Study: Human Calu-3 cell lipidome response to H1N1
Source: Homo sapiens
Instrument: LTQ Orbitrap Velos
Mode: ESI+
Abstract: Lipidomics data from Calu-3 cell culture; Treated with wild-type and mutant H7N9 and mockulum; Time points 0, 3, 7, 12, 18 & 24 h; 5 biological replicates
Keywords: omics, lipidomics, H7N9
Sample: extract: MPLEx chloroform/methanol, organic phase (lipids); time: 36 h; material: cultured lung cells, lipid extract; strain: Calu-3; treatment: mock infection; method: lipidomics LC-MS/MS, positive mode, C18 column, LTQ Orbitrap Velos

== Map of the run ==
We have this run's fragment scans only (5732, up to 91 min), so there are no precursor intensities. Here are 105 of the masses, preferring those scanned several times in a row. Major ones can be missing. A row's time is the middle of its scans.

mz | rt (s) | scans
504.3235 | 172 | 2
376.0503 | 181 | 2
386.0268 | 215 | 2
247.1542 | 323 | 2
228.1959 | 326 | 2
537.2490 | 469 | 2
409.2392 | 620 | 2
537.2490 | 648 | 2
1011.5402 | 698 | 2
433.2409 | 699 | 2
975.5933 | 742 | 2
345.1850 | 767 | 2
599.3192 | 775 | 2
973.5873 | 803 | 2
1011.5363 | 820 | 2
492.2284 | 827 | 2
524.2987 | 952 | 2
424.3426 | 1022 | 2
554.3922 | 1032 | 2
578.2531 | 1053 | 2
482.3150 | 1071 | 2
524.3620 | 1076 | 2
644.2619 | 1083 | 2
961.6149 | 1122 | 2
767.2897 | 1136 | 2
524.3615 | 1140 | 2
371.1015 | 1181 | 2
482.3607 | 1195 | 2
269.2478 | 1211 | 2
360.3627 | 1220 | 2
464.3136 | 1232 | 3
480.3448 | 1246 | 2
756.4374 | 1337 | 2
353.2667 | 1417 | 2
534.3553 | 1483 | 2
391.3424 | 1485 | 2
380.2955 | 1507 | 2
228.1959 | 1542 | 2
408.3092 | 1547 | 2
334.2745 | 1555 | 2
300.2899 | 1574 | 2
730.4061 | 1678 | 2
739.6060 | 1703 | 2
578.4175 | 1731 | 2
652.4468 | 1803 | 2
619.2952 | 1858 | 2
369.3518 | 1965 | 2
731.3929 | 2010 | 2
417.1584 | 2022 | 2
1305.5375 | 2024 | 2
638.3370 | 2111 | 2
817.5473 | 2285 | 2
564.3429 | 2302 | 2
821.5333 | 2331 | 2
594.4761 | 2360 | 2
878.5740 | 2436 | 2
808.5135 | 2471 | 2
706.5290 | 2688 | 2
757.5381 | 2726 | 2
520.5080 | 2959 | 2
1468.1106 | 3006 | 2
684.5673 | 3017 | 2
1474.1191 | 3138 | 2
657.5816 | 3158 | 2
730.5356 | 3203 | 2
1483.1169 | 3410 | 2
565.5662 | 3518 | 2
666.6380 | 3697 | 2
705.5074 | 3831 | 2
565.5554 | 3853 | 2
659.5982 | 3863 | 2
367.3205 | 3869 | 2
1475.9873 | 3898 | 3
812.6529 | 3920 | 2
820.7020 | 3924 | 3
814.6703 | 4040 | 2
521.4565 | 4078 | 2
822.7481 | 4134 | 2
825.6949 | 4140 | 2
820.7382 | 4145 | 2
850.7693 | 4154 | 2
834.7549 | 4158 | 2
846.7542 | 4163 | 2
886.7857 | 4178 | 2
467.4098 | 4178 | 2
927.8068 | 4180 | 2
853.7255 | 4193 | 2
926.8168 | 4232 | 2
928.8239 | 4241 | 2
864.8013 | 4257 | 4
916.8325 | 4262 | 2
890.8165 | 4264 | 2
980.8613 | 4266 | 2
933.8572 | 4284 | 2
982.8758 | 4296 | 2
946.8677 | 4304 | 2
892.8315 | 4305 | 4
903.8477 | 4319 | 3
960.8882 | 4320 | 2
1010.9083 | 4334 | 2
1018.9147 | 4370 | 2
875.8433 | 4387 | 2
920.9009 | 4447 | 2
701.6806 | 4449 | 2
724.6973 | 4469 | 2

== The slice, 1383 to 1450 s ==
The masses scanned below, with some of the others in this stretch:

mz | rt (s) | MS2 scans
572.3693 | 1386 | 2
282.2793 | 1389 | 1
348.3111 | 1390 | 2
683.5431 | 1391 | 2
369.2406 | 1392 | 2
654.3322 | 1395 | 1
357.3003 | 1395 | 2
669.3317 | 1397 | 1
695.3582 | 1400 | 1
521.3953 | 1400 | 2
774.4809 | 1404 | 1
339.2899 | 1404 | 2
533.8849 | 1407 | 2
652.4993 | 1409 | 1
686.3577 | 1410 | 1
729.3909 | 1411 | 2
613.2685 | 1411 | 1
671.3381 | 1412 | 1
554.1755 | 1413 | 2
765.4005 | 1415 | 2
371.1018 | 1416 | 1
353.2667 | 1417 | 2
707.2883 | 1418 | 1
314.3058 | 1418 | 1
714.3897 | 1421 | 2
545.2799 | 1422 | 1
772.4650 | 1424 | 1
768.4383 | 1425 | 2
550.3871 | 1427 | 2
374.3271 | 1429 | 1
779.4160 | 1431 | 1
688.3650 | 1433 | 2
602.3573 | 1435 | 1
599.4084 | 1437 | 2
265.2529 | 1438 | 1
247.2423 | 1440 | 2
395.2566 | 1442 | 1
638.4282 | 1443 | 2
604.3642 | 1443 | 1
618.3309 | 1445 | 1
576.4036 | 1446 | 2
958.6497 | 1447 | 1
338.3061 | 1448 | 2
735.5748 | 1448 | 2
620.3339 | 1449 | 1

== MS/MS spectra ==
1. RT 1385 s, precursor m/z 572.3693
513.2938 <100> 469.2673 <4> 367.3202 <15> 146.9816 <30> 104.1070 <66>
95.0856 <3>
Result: C28H56NNaO7P+; most likely C28H56NO7P as [M+Na]+. No structure assigned. Confidence 0.96.
Annotated peaks:
- 104.1070 C5H14NO+
- 146.9816 C2H5NaO4P+
- 367.3202 C23H43O3+
- 513.2938 C25H47NaO7P+ (loss of C3H9N)

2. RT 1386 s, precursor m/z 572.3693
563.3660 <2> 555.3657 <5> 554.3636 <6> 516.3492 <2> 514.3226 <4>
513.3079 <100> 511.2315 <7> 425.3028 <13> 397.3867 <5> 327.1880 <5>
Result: Composition C28H56NNaO7P+; not identified further. A better scan would help confirm this. Some main peaks are unassigned, so the spectrum may be mixed.

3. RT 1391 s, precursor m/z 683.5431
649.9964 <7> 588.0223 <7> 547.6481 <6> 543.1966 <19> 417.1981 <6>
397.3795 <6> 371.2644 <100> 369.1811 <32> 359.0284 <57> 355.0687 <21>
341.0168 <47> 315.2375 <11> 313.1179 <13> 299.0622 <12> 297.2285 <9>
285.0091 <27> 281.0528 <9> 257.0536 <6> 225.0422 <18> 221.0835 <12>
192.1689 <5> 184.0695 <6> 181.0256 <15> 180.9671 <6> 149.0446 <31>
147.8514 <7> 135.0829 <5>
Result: Likely siloxane background ion. Confidence 0.95.

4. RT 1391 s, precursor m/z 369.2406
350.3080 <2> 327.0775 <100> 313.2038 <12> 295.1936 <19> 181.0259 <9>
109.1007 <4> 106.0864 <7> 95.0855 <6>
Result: By mass alone: 106.0864 C4H12NO2+, 95.0855 C7H11+. No formula scored well. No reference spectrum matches.

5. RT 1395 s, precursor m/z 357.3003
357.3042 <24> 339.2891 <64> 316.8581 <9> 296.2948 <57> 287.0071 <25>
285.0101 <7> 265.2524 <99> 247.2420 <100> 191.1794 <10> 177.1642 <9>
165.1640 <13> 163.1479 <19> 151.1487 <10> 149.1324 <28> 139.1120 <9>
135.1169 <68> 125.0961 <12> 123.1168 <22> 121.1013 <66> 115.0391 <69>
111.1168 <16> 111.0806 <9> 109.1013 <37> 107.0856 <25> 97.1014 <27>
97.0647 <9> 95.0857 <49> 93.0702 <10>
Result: C21H41O4+; most likely C21H40O4 as [M+H]+. No structure assigned. Confidence 0.98. Class: Glycerolipids.
Annotated peaks:
- 93.0702 C7H9+
- 95.0857 C7H11+
- 97.0647 C6H9O+
- 97.1014 C7H13+
- 107.0856 C8H11+
- 109.1013 C8H13+
- 111.0806 C7H11O+
- 111.1168 C8H15+
- 115.0391 C5H7O3+
- 121.1013 C9H13+
- 123.1168 C9H15+
- 125.0961 C8H13O+
- 135.1169 C10H15+
- 139.1120 C9H15O+
- 149.1324 C11H17+
- 151.1487 C11H19+
- 163.1479 C12H19+
- 165.1640 C12H21+ (loss of C9H20O4)
- 177.1642 C13H21+
- 191.1794 C14H23+
- 247.2420 C18H31+
- 265.2524 C18H33O+ (loss of C3H8O3)
- 339.2891 C21H39O3+ (loss of H2O)

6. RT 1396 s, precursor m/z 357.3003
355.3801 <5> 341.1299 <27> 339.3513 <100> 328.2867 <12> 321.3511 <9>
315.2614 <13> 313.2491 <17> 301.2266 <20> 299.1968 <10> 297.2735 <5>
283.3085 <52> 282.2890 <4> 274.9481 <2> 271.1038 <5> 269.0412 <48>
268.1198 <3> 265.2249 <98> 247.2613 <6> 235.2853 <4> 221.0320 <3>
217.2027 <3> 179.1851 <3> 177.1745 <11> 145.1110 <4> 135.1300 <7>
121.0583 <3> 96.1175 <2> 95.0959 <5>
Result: Composition C21H41O4+; not identified further. A better scan would help confirm this.

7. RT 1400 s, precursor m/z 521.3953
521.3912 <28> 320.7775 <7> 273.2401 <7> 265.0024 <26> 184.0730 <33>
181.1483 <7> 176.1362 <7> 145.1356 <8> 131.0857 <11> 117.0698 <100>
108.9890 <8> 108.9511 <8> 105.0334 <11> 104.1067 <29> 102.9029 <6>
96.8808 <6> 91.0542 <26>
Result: By mass alone: 131.0857 C10H11+, 117.0698 C9H9+, 104.1067 C5H14NO+, 91.0542 C7H7+. Possible markers: 104.1067 (choline), 91.0542 (benzyl or tropylium). No formula scored well. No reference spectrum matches.

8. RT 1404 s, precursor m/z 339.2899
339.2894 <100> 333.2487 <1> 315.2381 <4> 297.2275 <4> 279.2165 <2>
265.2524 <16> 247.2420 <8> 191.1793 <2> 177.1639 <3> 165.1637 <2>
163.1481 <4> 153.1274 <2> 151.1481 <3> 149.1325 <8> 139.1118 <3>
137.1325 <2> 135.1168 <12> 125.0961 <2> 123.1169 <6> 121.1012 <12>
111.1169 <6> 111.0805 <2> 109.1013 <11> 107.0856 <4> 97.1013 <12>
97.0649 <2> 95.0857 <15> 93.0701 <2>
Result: Lipid MG 18:1 (C21H40O4, [M+H-H2O]+), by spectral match. Class: monoacylglycerol.
Annotated peaks:
- 93.0701 C7H9+
- 95.0857 C7H11+
- 97.0649 C6H9O+
- 97.1013 C7H13+
- 107.0856 C8H11+
- 109.1013 C8H13+
- 111.0805 C7H11O+
- 111.1169 C8H15+
- 121.1012 C9H13+
- 123.1169 C9H15+
- 125.0961 C8H13O+
- 135.1168 C10H15+
- 137.1325 C10H17+
- 139.1118 C9H15O+
- 149.1325 C11H17+ (loss of C10H22O3)
- 151.1481 C11H19+ (loss of C10H20O3)
- 153.1274 C10H17O+ (loss of C11H22O2)
- 163.1481 C12H19+ (loss of C9H20O3)
- 165.1637 C12H21+ (loss of C9H18O3)
- 177.1639 C13H21+ (loss of C8H18O3)
- 191.1793 C14H23+ (loss of C7H16O3)
- 247.2420 C18H31+ (loss of C3H8O3)
- 265.2524 C18H33O+ (loss of C3H6O2)
- 339.2894 precursor

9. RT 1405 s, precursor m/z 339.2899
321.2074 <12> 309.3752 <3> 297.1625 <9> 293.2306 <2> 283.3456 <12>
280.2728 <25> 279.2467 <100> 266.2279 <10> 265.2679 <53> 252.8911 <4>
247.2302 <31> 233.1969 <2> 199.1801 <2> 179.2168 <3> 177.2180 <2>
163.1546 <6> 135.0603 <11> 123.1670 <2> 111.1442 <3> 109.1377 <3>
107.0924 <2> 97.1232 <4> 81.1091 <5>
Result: Composition C21H39O3+; not identified further. A better scan would help confirm this. Some main peaks are unassigned, so the spectrum may be mixed.

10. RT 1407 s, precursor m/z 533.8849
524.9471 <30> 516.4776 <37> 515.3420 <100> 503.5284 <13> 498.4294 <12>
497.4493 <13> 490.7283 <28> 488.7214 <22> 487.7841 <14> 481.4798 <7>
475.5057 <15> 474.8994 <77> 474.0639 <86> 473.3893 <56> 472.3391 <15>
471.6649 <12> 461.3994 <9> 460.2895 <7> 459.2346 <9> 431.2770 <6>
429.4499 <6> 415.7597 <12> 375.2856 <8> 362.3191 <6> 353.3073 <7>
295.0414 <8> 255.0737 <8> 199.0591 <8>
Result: Likely inorganic or metal-containing ion. A better scan would help confirm this. Confidence 0.78.

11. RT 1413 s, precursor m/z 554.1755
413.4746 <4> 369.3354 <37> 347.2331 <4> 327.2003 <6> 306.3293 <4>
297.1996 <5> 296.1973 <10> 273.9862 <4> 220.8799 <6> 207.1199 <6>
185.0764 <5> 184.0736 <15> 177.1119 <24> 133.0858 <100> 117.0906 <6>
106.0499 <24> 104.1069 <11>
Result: By mass alone: 133.0858 C6H13O3+, 106.0499 C3H8NO3+, 104.1069 C5H14NO+. Possible markers: 133.0858 (polyethylene glycol unit). No formula scored well. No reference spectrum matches.

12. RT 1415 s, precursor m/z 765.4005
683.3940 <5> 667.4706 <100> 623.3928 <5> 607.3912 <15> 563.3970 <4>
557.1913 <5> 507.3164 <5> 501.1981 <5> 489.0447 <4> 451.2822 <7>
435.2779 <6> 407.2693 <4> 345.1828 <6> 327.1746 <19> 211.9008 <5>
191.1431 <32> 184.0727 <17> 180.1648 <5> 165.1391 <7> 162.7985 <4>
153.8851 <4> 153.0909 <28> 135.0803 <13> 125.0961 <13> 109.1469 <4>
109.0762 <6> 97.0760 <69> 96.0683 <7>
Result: By mass alone: 165.1391 C10H17N2+, 135.0803 C9H11O+, 125.0961 C8H13O+, 109.0762 C6H9N2+, 97.0760 C5H9N2+. No formula scored well. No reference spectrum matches.

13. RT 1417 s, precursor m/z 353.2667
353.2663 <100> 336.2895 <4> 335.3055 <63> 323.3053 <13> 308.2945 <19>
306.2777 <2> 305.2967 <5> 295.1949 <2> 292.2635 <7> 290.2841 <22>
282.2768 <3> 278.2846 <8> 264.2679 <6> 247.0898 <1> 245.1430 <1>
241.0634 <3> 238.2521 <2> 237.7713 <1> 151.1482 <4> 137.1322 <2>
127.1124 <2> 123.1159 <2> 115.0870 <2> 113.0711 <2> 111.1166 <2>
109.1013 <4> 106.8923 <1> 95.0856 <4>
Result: By mass alone: 151.1482 C11H19+, 109.1013 C8H13+, 95.0856 C7H11+. No formula scored well. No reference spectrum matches.

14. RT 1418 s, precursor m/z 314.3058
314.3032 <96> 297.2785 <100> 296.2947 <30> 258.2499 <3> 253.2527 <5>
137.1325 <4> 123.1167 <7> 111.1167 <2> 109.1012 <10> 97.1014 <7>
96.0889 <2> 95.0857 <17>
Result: [M+H]+, C19H39NO2, CCCCCCCCCCCCCCCCC(=O)NCCO, Heptadecanoyl Ethanolamide [level 2] Chain isomers are possible.
Annotated peaks:
- 95.0857 C7H11+
- 97.1014 C7H13+
- 109.1012 C8H13+
- 111.1167 C8H15+
- 123.1167 C9H15+
- 253.2527 C17H33O+ (loss of C2H7NO)
- 296.2947 C19H38NO+ (loss of H2O)
- 297.2785 C19H37O2+ (loss of NH3)
- 314.3032 precursor

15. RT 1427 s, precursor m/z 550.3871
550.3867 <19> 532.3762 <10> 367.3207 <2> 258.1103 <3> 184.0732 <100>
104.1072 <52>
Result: [M+H]+ of LPC 20:1, C28H56NO7P (rule-based lipid annotation).
Annotated peaks:
- 104.1072 C5H14NO+
- 184.0732 C5H15NO4P+
- 532.3762 C28H55NO6P+ (loss of H2O)
- 550.3867 precursor

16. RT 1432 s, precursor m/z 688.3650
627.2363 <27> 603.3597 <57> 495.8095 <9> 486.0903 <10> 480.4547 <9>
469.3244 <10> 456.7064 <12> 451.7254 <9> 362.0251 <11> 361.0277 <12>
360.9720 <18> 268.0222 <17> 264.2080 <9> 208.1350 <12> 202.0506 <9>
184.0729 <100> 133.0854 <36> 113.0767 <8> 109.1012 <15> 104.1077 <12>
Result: By mass alone: 109.1012 C8H13+, 104.1077 C5H14NO+. No formula scored well. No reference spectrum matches.

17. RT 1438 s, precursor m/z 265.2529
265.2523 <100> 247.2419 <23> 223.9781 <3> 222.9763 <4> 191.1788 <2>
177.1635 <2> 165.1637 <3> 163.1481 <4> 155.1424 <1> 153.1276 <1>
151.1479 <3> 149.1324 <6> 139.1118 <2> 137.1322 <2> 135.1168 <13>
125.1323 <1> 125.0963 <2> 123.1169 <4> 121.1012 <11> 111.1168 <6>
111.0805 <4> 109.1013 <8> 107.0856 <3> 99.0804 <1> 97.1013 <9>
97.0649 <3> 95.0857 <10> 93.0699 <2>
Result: Composition C18H33O+; not identified further. Confidence 1.00.
Annotated peaks:
- 93.0699 C7H9+ (loss of C11H24O)
- 95.0857 C7H11+ (loss of C11H22O)
- 97.0649 C6H9O+ (loss of C12H24)
- 97.1013 C7H13+ (loss of C11H20O)
- 99.0804 C6H11O+ (loss of C12H22)
- 107.0856 C8H11+ (loss of C10H22O)
- 109.1013 C8H13+ (loss of C10H20O)
- 111.0805 C7H11O+ (loss of C11H22)
- 111.1168 C8H15+ (loss of C10H18O)
- 121.1012 C9H13+ (loss of C9H20O)
- 123.1169 C9H15+ (loss of C9H18O)
- 125.0963 C8H13O+ (loss of C10H20)
- 125.1323 C9H17+ (loss of C9H16O)
- 135.1168 C10H15+ (loss of C8H18O)
- 137.1322 C10H17+ (loss of C8H16O)
- 139.1118 C9H15O+ (loss of C9H18)
- 149.1324 C11H17+ (loss of C7H16O)
- 151.1479 C11H19+ (loss of C7H14O)
- 163.1481 C12H19+ (loss of C6H14O)
- 165.1637 C12H21+ (loss of C6H12O)
- 177.1635 C13H21+ (loss of C5H12O)
- 191.1788 C14H23+ (loss of C4H10O)
- 247.2419 C18H31+ (loss of H2O)
- 265.2523 precursor

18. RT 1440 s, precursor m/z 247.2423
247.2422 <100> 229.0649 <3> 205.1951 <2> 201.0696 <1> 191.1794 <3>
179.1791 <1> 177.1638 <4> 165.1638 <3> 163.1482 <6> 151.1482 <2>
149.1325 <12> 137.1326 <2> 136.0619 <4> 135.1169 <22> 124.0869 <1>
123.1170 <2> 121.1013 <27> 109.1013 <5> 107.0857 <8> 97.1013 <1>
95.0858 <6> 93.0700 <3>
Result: Composition C18H31+; not identified further. Confidence 1.00.
Annotated peaks:
- 93.0700 C7H9+ (loss of C11H22)
- 95.0858 C7H11+ (loss of C11H20)
- 107.0857 C8H11+ (loss of C10H20)
- 109.1013 C8H13+ (loss of C10H18)
- 121.1013 C9H13+ (loss of C9H18)
- 123.1170 C9H15+ (loss of C9H16)
- 135.1169 C10H15+ (loss of C8H16)
- 137.1326 C10H17+ (loss of C8H14)
- 149.1325 C11H17+ (loss of C7H14)
- 151.1482 C11H19+ (loss of C7H12)
- 163.1482 C12H19+ (loss of C6H12)
- 165.1638 C12H21+ (loss of C6H10)
- 177.1638 C13H21+ (loss of C5H10)
- 179.1791 C13H23+ (loss of C5H8)
- 191.1794 C14H23+ (loss of C4H8)
- 205.1951 C15H25+ (loss of C3H6)
- 247.2422 precursor

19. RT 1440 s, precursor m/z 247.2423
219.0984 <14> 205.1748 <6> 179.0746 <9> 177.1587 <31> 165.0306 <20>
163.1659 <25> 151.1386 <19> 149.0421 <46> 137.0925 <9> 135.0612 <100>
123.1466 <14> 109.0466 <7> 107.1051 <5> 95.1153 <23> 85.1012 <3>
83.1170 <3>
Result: Composition C18H31+; not identified further. A better scan would help confirm this. Some main peaks are unassigned, so the spectrum may be mixed.

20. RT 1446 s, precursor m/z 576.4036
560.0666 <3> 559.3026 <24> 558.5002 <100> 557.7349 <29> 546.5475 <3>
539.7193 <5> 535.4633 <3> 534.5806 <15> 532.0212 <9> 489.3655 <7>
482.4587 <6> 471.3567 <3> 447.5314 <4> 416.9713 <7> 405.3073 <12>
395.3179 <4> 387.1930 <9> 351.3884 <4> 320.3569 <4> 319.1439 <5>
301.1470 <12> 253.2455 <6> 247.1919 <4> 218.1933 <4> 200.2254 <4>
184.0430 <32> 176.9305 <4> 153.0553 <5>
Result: Composition C30H59NO7P+; not identified further. A better scan would help confirm this.

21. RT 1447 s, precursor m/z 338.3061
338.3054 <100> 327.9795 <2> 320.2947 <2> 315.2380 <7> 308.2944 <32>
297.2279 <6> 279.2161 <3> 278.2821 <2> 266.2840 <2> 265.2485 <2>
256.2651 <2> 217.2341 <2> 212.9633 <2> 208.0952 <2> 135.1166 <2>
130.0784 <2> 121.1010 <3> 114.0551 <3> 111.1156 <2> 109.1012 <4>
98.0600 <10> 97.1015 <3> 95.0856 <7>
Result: Ion formula probably C21H40NO2+. Confidence 0.90.
Annotated peaks:
- 95.0856 C7H11+
- 97.1015 C7H13+
- 98.0600 C5H8NO+
- 109.1012 C8H13+
- 114.0551 C5H8NO2+
- 121.1010 C9H13+
- 135.1166 C10H15+
- 266.2840 C18H36N+ (loss of C3H4O2)
- 308.2944 C20H38NO+ (loss of CH2O)
- 320.2947 C21H38NO+ (loss of H2O)
- 338.3054 precursor

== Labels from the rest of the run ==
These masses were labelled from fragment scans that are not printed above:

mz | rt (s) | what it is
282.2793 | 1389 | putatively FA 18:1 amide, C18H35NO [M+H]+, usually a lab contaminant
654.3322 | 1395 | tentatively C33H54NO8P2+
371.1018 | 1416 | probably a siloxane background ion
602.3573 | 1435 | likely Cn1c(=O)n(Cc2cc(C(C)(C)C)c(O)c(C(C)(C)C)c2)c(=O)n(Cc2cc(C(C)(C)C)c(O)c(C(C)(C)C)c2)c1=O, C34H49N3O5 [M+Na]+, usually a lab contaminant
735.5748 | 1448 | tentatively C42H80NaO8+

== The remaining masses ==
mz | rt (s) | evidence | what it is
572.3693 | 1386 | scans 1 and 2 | probably C28H56NO7P [M+Na]+
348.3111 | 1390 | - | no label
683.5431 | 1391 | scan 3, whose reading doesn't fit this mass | no label
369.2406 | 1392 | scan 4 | no label
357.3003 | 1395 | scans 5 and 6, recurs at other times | probably C21H40O4 [M+H]+ (perhaps background, or a peak's tail)
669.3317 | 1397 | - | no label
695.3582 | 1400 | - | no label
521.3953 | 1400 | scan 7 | no label
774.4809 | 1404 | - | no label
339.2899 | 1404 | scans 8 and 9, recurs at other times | putatively MG 18:1, C21H40O4 [M+H-H2O]+ (perhaps background, or a peak's tail)
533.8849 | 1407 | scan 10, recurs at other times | probably an inorganic or metal-containing ion (perhaps background, or a peak's tail)
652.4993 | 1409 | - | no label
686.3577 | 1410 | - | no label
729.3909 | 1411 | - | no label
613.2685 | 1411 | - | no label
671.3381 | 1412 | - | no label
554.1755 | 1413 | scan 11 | no label
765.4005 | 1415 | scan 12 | no label
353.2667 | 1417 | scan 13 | no label
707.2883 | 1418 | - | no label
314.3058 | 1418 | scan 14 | putatively Heptadecanoyl Ethanolamide or an isomer, C19H39NO2 [M+H]+
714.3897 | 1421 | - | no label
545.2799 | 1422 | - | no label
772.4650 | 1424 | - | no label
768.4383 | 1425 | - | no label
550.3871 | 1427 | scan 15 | LPC 20:1, C28H56NO7P [M+H]+
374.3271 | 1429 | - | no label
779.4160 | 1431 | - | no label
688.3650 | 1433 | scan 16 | no label
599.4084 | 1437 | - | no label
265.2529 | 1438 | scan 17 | C18H33O+
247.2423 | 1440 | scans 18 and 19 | C18H31+
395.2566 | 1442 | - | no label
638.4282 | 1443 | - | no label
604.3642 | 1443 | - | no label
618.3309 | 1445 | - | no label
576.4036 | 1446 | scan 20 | probably C30H59NO7P+
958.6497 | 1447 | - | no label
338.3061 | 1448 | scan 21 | tentatively C21H40NO2+
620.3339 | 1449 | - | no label